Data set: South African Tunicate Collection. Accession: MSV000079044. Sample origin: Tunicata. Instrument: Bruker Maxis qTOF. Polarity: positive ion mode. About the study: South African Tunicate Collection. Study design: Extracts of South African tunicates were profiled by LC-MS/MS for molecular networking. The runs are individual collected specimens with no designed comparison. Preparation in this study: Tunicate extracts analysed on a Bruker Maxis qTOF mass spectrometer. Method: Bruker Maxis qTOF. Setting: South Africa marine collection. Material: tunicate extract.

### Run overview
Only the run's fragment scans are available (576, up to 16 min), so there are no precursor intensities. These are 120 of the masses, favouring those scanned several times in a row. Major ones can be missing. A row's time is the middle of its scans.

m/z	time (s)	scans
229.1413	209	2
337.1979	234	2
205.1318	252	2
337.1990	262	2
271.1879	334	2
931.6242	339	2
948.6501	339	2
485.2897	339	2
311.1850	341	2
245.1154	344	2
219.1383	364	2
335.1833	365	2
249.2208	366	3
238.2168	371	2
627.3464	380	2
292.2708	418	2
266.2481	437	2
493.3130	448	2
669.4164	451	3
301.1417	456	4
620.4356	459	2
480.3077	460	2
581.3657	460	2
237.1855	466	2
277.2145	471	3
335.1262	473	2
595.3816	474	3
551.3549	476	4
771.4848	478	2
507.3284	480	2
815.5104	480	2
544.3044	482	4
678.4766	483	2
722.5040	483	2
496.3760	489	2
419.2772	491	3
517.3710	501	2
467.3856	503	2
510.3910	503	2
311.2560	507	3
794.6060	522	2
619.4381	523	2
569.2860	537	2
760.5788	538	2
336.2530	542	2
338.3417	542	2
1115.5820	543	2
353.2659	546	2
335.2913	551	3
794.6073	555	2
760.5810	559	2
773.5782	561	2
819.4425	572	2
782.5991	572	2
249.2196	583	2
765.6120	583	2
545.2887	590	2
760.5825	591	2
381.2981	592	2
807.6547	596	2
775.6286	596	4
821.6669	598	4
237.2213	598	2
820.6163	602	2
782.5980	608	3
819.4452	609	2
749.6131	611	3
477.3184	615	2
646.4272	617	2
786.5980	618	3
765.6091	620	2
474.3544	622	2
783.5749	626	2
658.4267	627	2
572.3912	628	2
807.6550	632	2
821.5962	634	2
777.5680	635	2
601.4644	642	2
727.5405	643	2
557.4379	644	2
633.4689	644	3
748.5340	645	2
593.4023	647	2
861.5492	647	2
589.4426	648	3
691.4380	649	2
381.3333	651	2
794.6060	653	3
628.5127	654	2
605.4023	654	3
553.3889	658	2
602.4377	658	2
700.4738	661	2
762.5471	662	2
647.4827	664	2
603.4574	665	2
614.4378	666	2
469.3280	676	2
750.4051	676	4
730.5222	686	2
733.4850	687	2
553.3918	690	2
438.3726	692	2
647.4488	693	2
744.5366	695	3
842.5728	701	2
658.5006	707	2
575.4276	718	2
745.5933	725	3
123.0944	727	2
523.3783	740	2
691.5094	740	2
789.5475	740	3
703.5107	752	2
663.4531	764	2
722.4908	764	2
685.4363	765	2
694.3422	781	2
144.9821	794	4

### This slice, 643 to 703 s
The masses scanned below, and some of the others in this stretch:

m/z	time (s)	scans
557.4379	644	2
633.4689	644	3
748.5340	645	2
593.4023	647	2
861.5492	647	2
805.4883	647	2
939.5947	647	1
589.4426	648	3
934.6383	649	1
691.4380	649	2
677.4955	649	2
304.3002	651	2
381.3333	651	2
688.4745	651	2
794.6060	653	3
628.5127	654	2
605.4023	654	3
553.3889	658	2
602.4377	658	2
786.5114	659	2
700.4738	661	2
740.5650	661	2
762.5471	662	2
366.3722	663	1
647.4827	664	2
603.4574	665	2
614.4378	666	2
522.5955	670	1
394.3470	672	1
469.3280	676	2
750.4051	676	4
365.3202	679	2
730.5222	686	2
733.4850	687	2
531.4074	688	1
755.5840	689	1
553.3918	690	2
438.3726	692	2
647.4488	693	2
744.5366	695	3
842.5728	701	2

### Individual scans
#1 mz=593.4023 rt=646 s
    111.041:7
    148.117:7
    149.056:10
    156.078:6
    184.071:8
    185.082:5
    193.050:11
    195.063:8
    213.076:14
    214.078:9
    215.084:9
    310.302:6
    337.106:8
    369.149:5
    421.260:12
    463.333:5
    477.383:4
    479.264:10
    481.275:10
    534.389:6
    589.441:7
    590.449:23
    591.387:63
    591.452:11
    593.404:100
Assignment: Best ion formula, uncertain: C32H58NaO8+.

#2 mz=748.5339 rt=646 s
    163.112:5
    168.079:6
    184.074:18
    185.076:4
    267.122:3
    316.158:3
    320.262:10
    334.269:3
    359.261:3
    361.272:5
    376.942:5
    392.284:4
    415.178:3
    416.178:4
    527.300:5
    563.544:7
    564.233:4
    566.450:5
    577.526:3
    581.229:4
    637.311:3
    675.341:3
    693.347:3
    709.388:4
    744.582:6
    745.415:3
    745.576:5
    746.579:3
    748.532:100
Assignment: Best ion formula, uncertain: C43H75NO7P+.
Peak formulas, by exact mass: 748.532 C43H75NO7P+ (precursor); 361.272 C23H37O3+; 359.261 C23H35O3+; 184.074 C5H15NO4P+; 168.079 C5H15NO3P+; 163.112 C11H15O+

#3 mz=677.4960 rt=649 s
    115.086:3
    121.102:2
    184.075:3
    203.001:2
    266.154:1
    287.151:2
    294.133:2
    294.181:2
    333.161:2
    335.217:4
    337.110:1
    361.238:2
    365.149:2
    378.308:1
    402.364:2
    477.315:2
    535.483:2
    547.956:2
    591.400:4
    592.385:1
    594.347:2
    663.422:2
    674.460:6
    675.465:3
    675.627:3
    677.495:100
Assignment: Fragments with one fitting formula: 121.102 C9H13+, 115.086 C5H11N2O+. No confident formula. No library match.

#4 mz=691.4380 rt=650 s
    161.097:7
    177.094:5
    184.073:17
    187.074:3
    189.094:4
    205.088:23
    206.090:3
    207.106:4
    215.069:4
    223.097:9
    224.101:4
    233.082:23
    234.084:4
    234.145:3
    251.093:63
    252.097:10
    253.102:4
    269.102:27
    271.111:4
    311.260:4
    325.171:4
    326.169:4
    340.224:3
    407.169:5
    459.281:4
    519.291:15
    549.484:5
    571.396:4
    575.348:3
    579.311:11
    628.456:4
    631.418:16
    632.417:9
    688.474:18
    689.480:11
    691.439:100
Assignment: Best ion formula, uncertain: C37H64NaO10+. Estimated probability 0.59.
Peak formulas, by exact mass: 691.439 C37H64NaO10+ (precursor); 631.418 C35H60NaO8+ (loss of C2H4O2); 579.311 C29H48NaO10+; 519.291 C27H44NaO8+; 407.169 C19H28NaO8+; 311.260 C19H35O3+; 269.102 C13H17O6+; 251.093 C13H15O5+; 233.082 C13H13O4+; 223.097 C12H15O4+; 205.088 C12H13O3+; 187.074 C10H12NaO2+; 161.097 C11H13O+

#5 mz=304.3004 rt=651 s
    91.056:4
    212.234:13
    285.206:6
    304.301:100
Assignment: Composition C21H38N+; not identified further.

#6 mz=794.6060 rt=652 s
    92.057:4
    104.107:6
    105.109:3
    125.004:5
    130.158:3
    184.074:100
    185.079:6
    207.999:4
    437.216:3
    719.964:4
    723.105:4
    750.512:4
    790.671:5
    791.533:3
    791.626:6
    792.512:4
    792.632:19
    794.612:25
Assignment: ether phosphatidylcholine; PC O-38:5; C46H84NO7P; [M+H]+. Only the total of carbons and double bonds is known.
Peak formulas, by exact mass: 794.612 C46H85NO7P+ (precursor); 184.074 C5H15NO4P+; 104.107 C5H14NO+

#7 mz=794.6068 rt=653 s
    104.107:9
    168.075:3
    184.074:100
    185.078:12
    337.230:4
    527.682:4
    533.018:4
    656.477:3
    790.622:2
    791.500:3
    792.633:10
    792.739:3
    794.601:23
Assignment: Lipid: PC O-38:5 (C46H84NO7P, [M+H]+).
Peak formulas, by exact mass: 794.601 C46H85NO7P+ (precursor); 184.074 C5H15NO4P+; 104.107 C5H14NO+

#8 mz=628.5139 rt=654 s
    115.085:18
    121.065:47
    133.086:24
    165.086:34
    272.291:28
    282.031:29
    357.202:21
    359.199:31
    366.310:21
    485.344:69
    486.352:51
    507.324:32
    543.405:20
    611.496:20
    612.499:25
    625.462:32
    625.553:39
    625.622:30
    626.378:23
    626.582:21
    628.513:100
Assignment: Best ion formula, uncertain: C36H70NO7+.

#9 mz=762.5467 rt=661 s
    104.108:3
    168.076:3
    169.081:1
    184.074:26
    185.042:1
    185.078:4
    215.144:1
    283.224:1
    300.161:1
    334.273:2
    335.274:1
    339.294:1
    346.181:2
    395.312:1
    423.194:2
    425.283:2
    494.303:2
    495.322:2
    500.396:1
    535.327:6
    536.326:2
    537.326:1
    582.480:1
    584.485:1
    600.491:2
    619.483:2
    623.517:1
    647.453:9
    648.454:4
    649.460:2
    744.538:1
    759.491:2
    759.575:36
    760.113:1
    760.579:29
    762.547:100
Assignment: Level 3: PC O-36:7 | C44H76NO7P | [M+H]+. Sum composition; the individual chains are not resolved.
Peak formulas, by exact mass: 762.547 C44H77NO7P+ (precursor); 649.460 C38H66O6P+; 619.483 C38H68O4P+; 495.322 C28H48O5P+; 494.303 C27H45NO5P+; 425.283 C24H42O4P+; 423.194 C22H32O6P+; 334.273 C21H36NO2+; 184.074 C5H15NO4P+; 104.108 C5H14NO+

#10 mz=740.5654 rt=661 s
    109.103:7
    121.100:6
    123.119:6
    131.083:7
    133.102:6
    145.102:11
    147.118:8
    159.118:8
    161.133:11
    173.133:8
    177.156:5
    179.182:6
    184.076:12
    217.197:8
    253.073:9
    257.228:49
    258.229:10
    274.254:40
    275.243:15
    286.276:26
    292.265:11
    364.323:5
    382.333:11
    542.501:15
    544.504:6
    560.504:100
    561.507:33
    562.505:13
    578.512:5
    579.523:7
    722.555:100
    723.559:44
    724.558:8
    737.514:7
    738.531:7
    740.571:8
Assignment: Likely formula C42H77NO9 ([M+H]+, ion C42H78NO9+). Estimated probability 0.98. Class: Sphingolipids.
Peak formulas, by exact mass: 740.571 C42H78NO9+ (precursor); 722.555 C42H76NO8+ (loss of H2O); 578.512 C36H68NO4+; 562.505 C32H68NO6+; 560.504 C36H66NO3+; 382.333 C23H44NO3+; 364.323 C23H42NO2+; 292.265 C19H34NO+; 286.276 C17H36NO2+; 274.254 C19H32N+; 257.228 C19H29+; 253.073 C12H13O6+; 217.197 C16H25+; 184.076 C12H10NO+; 173.133 C13H17+; 161.133 C12H17+; 159.118 C12H15+; 147.118 C11H15+; 145.102 C11H13+; 133.102 C10H13+

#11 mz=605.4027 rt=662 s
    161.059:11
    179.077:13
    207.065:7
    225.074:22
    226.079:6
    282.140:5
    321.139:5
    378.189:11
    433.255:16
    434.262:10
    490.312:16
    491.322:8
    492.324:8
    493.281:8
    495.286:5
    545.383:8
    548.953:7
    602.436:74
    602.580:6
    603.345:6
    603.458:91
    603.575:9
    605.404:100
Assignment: Best ion formula, uncertain: C33H58NaO8+. A better scan would help confirm this.

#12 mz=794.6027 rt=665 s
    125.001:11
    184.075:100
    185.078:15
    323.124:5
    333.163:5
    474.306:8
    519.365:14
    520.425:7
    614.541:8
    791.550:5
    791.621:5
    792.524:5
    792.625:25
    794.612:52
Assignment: ether phosphatidylcholine; PC O-38:5; C46H84NO7P; [M+H]+. Sum composition; the individual chains are not resolved.
Peak formulas, by exact mass: 794.612 C46H85NO7P+ (precursor); 519.365 C31H52O4P+; 323.124 C13H24O7P+; 125.001 C2H6O4P+

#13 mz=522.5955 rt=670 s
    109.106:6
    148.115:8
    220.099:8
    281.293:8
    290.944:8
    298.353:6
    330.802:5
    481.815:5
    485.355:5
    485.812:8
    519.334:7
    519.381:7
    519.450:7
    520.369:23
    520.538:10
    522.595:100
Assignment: Best ion formula, uncertain: C36H76N+. A better scan would help confirm this.

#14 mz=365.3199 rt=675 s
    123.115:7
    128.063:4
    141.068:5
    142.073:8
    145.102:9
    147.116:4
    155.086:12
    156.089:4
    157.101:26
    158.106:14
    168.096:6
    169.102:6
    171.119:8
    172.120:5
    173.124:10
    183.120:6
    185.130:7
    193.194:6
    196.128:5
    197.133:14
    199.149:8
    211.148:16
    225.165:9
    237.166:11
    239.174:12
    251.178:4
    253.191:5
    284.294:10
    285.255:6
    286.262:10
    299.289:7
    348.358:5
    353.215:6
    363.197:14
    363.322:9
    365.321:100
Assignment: Composition C27H41+; not identified further.

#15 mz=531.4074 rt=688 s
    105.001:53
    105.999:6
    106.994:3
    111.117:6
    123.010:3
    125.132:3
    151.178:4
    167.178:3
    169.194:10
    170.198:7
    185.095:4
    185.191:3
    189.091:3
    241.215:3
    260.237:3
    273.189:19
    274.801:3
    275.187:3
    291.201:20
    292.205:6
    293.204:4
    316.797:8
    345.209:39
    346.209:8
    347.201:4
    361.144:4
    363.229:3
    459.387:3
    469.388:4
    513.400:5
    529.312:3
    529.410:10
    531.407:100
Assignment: C30H58O5S, [M+H]+: CCCCCCCCCCCCOC(=O)CCSCCC(=O)OCCCCCCC(O)CCCCC or an isomer (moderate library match). The spectrum does not place double bonds or branches.
Peak formulas, by exact mass: 531.407 C30H59O5S+ (precursor); 345.209 C18H33O4S+; 291.201 C15H31O3S+; 273.189 C15H29O2S+; 241.215 C15H29O2+; 185.191 C12H25O+; 125.132 C9H17+; 123.010 C3H7O3S+; 111.117 C8H15+; 105.001 C3H5O2S+

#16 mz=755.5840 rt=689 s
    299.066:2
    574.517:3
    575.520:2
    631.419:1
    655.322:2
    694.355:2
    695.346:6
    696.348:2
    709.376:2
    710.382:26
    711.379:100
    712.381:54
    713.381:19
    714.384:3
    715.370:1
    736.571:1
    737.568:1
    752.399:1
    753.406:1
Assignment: Best ion formula, uncertain: C43H80NO9+. What was isolated is the M+1 isotope of that ion.

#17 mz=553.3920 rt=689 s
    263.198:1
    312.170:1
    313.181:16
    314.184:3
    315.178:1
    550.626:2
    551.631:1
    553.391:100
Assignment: Appears at about the same time as scan 15, and together they fit one molecule, C30H58O5S, as [M+H]+ there and [M+Na]+ here. So this ion is probably C30H58NaO5S+.
Peak formulas, by exact mass: 553.391 C30H58NaO5S+ (precursor); 313.181 C15H30NaO3S+; 263.198 C15H28NaO2+
Structure candidates for C30H58O5S [M+Na]+, most likely first: Didodecyl 3,3'-sulphinylbispropionate, CCCCCCCCCCCCOC(=O)CC[S+]([O-])CCC(=O)OCCCCCCCCCCCC 0.37; none of these 0.63

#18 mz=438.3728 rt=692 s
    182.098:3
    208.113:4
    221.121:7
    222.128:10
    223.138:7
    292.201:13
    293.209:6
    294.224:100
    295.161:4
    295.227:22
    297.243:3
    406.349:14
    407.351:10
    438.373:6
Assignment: Neutral losses: CH4O to 406.349. Ranked ion formulas (unconfirmed): C30H48NO+ 0.75. If right, neutral C30H47NO, [M+H]+. Under C30H48NO+: fragments: 406.349 C29H44N+, 294.224 C21H28N+, 222.128 C16H16N+, 208.113 C15H14N+. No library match.

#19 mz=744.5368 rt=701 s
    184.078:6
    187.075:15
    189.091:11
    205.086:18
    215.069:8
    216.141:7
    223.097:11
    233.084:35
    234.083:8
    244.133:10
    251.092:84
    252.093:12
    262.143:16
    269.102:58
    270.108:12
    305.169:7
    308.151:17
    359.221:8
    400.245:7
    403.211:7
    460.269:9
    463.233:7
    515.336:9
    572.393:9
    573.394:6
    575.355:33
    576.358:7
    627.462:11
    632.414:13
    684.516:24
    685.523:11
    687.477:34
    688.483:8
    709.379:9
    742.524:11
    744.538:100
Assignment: Neutral losses: C2H4O2 to 684.516. Ranked ion formulas (unconfirmed): C44H74NO8+ 0.09. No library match.

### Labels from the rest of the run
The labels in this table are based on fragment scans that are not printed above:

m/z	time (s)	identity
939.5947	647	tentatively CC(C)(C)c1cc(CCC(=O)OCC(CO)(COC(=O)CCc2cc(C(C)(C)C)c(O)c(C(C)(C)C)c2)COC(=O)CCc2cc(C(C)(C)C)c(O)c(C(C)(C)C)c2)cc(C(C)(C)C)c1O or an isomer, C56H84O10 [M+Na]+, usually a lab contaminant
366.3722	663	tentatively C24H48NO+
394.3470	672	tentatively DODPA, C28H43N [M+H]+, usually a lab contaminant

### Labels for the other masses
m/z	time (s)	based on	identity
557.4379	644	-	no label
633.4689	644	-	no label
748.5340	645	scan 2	tentatively C43H75NO7P+
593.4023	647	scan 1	tentatively C32H58NaO8+
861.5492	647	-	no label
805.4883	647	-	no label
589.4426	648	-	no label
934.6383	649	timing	probably [M+NH4]+ of the molecule that gives 939.5947 (C56H84O10), usually a lab contaminant
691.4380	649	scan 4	tentatively C37H64NaO10+
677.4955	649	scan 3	no label
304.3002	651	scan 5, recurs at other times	probably C21H38N+ (perhaps background, or a peak's tail)
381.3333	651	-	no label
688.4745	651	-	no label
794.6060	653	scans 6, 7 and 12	PC O-38:5, C46H84NO7P [M+H]+
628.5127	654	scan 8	tentatively C36H70NO7+
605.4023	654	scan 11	tentatively C33H58NaO8+
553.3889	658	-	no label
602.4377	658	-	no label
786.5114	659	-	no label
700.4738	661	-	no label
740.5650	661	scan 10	probably C42H77NO9 [M+H]+
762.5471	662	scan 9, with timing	PC O-36:7, C44H76NO7P [M+H]+, though it may just be [M+Na]+ of the molecule that gives 740.5650 (C42H77NO9)
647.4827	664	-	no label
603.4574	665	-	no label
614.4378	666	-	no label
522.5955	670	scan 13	tentatively C36H76N+
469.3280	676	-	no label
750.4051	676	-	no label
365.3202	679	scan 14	probably C27H41+
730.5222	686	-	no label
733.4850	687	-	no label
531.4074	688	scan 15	tentatively CCCCCCCCCCCCOC(=O)CCSCCC(=O)OCCCCCCC(O)CCCCC or an isomer, C30H58O5S [M+H]+, usually a lab contaminant
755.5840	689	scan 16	perhaps an isotope peak of C43H80NO9+
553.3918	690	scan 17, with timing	probably [M+Na]+ of the molecule that gives 531.4074 (tentatively CCCCCCCCCCCCOC(=O)CCSCCC(=O)OCCCCCCC(O)CCCCC or an isomer), usually a lab contaminant
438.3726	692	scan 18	no label
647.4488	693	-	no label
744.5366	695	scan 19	no label
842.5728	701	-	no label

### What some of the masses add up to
- At 647 s, 2 masses probably come from one molecule, tentatively CC(C)(C)c1cc(CCC(=O)OCC(CO)(COC(=O)CCc2cc(C(C)(C)C)c(O)c(C(C)(C)C)c2)COC(=O)CCc2cc(C(C)(C)C)c(O)c(C(C)(C)C)c2)cc(C(C)(C)C)c1O or an isomer (C56H84O10), usually a lab contaminant: 939.5947 [M+Na]+ and 934.6383 [M+NH4]+.
- At 688 s, 2 masses probably come from one molecule, tentatively CCCCCCCCCCCCOC(=O)CCSCCC(=O)OCCCCCCC(O)CCCCC or an isomer (C30H58O5S), usually a lab contaminant: 531.4074 [M+H]+ and 553.3918 [M+Na]+.